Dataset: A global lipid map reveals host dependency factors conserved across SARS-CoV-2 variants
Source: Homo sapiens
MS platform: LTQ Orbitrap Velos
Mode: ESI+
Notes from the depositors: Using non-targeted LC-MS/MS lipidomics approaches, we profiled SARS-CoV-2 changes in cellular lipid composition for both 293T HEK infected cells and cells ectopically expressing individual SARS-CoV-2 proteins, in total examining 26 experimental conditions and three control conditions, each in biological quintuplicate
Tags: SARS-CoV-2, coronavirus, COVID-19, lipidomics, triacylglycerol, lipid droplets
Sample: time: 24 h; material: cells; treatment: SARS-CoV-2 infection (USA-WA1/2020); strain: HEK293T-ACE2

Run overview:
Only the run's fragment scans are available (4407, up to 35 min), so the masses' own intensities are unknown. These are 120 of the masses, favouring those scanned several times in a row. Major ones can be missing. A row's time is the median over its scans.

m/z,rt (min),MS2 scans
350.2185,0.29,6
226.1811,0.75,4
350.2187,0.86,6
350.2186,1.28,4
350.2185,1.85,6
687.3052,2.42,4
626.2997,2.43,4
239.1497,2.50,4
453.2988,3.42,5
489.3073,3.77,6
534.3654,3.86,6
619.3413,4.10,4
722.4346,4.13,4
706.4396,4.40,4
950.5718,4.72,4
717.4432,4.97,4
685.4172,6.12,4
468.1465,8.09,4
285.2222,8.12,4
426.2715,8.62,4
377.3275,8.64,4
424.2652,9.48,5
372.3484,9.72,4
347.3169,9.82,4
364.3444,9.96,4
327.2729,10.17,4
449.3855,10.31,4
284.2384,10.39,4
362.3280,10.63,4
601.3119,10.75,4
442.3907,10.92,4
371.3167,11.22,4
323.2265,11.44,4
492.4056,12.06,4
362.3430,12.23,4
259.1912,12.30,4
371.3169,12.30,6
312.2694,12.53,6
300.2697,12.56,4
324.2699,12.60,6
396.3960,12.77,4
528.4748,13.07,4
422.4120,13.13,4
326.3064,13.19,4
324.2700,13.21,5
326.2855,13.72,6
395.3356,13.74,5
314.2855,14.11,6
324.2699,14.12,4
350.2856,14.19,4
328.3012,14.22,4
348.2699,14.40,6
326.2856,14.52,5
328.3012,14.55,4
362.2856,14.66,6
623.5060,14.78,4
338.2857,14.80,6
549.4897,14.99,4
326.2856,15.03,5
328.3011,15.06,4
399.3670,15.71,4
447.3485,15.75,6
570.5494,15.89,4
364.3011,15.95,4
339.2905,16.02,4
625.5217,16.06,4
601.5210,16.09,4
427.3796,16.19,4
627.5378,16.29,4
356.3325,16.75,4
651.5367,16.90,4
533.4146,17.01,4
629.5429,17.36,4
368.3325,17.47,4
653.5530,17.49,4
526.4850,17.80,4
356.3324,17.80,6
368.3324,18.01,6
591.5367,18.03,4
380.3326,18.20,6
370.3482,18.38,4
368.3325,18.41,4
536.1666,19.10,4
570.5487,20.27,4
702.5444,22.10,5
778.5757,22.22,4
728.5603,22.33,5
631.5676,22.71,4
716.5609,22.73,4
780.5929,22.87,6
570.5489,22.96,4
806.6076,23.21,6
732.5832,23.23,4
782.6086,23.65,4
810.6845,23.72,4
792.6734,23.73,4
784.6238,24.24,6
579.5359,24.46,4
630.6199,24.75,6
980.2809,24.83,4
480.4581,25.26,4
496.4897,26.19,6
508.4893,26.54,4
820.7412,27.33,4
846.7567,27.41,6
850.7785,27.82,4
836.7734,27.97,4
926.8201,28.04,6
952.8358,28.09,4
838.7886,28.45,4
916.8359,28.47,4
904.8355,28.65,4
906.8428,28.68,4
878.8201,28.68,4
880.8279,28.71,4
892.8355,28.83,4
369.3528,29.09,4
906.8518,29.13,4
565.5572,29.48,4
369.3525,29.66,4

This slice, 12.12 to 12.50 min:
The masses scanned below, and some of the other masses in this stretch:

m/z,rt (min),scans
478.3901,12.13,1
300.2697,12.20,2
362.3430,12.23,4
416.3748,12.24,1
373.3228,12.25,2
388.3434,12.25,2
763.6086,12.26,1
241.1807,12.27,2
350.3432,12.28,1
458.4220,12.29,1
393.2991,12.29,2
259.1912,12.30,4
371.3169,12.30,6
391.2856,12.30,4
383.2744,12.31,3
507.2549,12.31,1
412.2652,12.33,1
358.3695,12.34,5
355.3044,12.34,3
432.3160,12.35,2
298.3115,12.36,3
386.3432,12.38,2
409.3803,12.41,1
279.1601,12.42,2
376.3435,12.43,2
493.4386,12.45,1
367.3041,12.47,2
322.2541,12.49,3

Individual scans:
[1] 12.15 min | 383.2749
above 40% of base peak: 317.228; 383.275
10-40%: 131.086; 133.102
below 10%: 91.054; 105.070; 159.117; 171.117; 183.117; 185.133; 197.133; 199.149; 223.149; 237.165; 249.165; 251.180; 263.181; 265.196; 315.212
Ranked ion formulas (unconfirmed): C29H35+, score 0.77. If C29H35+: assigned product ions: 317.228 C24H29+, 315.212 C24H27+, 265.196 C20H25+, 263.181 C20H23+, 251.180 C19H23+, 249.165 C19H21+, 237.165 C18H21+, 185.133 C14H17+, 133.102 C10H13+, 131.086 C10H11+, 91.054 C7H7+.

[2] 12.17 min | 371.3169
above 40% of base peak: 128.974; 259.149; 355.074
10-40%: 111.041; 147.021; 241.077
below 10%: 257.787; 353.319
Ion formula C22H43O4+; adduct and structure open. This scan alone may not settle the call. Much of the strong signal is not assigned to this ion.

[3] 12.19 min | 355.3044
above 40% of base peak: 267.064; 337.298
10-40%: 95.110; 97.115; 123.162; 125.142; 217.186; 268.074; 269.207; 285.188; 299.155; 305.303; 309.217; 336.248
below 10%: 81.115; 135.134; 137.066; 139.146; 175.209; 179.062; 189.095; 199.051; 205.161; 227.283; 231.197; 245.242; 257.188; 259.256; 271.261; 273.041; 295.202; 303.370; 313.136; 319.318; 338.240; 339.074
No confident match or formula.

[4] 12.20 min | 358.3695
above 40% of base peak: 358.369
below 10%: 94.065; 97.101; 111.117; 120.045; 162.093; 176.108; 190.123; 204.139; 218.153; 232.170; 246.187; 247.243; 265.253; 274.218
Best ion formula, uncertain: C22H48NO2+. This scan alone may not settle the call.

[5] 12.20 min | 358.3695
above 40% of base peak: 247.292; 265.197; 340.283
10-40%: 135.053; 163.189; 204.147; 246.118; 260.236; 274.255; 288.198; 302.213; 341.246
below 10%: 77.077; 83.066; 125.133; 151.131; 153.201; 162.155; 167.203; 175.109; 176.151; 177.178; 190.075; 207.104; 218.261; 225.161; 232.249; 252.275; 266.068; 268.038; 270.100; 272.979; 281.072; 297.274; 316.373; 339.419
Best ion formula, uncertain: C22H48NO2+. Much of the strong signal is not assigned to this ion.

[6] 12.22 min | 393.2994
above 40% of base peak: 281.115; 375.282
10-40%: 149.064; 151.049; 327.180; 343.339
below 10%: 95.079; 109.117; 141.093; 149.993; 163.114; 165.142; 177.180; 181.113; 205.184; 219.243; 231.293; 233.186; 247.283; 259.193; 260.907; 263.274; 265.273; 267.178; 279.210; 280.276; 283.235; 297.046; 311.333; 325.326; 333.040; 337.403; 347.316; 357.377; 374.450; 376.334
Ion formula C22H42NaO4+; adduct and structure open. This ion alone may not settle the call. Much of the strong signal is not assigned to this ion.

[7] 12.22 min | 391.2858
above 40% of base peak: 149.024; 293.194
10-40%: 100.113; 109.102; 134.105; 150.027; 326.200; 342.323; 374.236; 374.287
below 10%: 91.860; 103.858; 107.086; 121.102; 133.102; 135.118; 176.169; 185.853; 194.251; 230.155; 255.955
Ion C24H39O4+, likely [M+H]+ of C24H38O4; structure open.

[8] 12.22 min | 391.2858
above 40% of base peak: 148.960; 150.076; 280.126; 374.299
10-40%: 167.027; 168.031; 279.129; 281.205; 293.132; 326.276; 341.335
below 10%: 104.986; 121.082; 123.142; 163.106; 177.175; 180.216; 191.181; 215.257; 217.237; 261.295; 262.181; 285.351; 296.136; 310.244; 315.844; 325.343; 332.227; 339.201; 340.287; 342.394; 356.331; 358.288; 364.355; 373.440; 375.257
Best ion formula, uncertain: C24H39O4+. This scan alone may not settle the call. Much of the strong signal is not assigned to this ion.

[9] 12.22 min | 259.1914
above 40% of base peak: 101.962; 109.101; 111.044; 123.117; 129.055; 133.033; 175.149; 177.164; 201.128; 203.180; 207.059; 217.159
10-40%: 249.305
Best ion formula, uncertain: C14H27O4+.
Candidates for C14H26O4 [M+H]+, with the chance of each:
  Diisobutyl adipate, CC(C)COC(=O)CCCCC(=O)OCC(C)C, p=22%
  dibutyladipate, CCCCOC(=O)CCCCC(=O)OCCCC, p=12%
  6-(6-methylheptoxy)-6-oxohexanoic acid, CC(C)CCCCCOC(=O)CCCCC(=O)O, p=5%
  other, p=61%
Peak formulas, by exact mass:
  m/z 177.164 C13H21+
  m/z 175.149 C13H19+
  m/z 129.055 C6H9O3+
  m/z 123.117 C9H15+
  m/z 111.044 C6H7O2+
  m/z 109.101 C8H13+

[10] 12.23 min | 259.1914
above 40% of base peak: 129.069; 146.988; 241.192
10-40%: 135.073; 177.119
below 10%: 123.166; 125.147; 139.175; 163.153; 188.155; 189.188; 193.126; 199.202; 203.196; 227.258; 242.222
Best ion formula, uncertain: C14H27O4+. This scan alone may not settle the call. Much of the strong signal is not assigned to this ion.

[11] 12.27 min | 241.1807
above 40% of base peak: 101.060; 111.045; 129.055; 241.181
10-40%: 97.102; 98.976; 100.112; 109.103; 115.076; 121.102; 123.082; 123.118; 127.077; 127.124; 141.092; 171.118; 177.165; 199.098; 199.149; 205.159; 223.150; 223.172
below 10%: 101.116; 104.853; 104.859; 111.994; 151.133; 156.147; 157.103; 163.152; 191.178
Ion formula C14H25O3+; adduct and structure open.
Peak formulas, by exact mass:
  m/z 241.181 precursor
  m/z 205.159 C14H21O+
  m/z 177.165 C13H21+
  m/z 171.118 C13H15+
  m/z 141.092 C8H13O2+
  m/z 129.055 C6H9O3+
  m/z 127.077 C7H11O2+
  m/z 123.118 C9H15+
  m/z 123.082 C8H11O+
  m/z 121.102 C9H13+
  m/z 115.076 C6H11O2+
  m/z 111.045 C6H7O2+
  m/z 109.103 C8H13+
  m/z 101.060 C5H9O2+
  m/z 97.102 C7H13+

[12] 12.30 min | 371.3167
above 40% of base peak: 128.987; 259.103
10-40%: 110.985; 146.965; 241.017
Ion formula C22H43O4+; adduct and structure open. This scan alone may not settle the call. Much of the strong signal is not assigned to this ion.

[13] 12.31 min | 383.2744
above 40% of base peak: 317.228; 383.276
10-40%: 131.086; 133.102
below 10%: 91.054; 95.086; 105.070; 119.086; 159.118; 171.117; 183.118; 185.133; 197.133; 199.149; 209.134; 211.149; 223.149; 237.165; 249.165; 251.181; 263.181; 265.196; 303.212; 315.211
Ranked ion formulas (unconfirmed): C29H35+, score 0.83. If C29H35+: fragments: 317.228 C24H29+, 315.211 C24H27+, 265.196 C20H25+, 263.181 C20H23+, 251.181 C19H23+, 249.165 C19H21+, 237.165 C18H21+, 197.133 C15H17+, 185.133 C14H17+, 171.117 C13H15+, 133.102 C10H13+, 131.086 C10H11+, 91.054 C7H7+.

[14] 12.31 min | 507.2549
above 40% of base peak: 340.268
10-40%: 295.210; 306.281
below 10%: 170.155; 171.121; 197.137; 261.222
Ranked ion formulas (unconfirmed): C26H39N2O6S+, score 0.17.

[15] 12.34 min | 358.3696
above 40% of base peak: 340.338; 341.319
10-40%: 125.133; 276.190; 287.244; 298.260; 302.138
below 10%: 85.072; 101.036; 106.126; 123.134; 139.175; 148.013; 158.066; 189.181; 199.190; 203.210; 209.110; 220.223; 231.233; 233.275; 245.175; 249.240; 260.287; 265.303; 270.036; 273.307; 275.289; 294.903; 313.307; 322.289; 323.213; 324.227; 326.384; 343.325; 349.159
Best ion formula, uncertain: C22H48NO2+. Much of the strong signal is not assigned to this ion.

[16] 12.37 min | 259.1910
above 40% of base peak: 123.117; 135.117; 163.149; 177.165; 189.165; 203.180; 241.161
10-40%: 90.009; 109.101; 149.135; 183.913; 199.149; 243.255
Ion C14H27O4+, likely [M+H]+ of C14H26O4; structure open.

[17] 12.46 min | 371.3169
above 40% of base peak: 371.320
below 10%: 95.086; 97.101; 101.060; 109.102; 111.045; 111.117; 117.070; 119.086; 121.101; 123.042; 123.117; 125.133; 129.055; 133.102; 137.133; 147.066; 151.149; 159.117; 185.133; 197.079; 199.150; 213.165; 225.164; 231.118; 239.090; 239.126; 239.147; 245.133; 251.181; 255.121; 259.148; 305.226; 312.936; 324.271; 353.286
Low-mass fragments fit 159.117 C12H15+, 151.149 C11H19+, 137.133 C10H17+, 133.102 C10H13+, 129.055 C6H9O3+, 125.133 C9H17+, 123.117 C9H15+, 121.101 C9H13+, 119.086 C9H11+, 117.070 C9H9+, 111.117 C8H15+, 111.045 C6H7O2+, 109.102 C8H13+, 101.060 C5H9O2+, 97.101 C7H13+, 95.086 C7H11+.

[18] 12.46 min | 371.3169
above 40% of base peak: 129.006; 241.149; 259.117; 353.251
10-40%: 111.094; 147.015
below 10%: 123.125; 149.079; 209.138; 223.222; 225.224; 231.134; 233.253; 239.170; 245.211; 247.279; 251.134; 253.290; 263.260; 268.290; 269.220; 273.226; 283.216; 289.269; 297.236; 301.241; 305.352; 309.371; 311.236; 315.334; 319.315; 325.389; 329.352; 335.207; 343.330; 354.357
Best ion formula, uncertain: C22H43O4+. This scan alone may not settle the call. Much of the strong signal is not assigned to this ion.

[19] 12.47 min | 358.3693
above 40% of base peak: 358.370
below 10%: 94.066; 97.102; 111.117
Best ion formula, uncertain: C22H48NO2+.
Candidates for C22H44O2 [M+NH4]+, with the chance of each:
  Butyl stearate, CCCCCCCCCCCCCCCCCC(=O)OCCCC, p=11%
  icosan-7-yl acetate, CCCCCCCCCCCCCC(CCCCCC)OC(C)=O, p=3%
  other, p=86%
Peak formulas, by exact mass:
  m/z 358.370 precursor
  m/z 111.117 C8H15+
  m/z 97.102 C7H13+

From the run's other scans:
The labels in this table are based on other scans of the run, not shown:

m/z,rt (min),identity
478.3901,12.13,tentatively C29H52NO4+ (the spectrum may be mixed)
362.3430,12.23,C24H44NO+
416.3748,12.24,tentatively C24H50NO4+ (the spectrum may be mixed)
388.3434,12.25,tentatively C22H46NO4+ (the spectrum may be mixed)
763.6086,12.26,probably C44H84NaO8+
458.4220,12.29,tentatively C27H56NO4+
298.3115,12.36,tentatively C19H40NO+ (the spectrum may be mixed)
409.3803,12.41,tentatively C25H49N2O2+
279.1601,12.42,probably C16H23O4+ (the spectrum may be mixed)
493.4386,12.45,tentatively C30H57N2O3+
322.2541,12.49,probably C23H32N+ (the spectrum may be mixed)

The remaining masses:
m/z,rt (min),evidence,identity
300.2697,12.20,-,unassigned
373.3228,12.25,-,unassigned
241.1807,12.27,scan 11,C14H25O3+
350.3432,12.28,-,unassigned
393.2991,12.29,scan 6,probably C22H42NaO4+ (the spectrum may be mixed)
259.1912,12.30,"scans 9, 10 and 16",probably C14H26O4 [M+H]+
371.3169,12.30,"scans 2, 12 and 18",probably C22H43O4+ (the spectrum may be mixed)
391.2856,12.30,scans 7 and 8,probably C24H38O4 [M+H]+
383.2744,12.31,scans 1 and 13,unassigned
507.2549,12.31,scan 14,unassigned
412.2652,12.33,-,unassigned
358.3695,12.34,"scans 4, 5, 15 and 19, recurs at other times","tentatively C22H48NO2+ (perhaps background, or a peak's tail)"
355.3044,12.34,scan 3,unassigned
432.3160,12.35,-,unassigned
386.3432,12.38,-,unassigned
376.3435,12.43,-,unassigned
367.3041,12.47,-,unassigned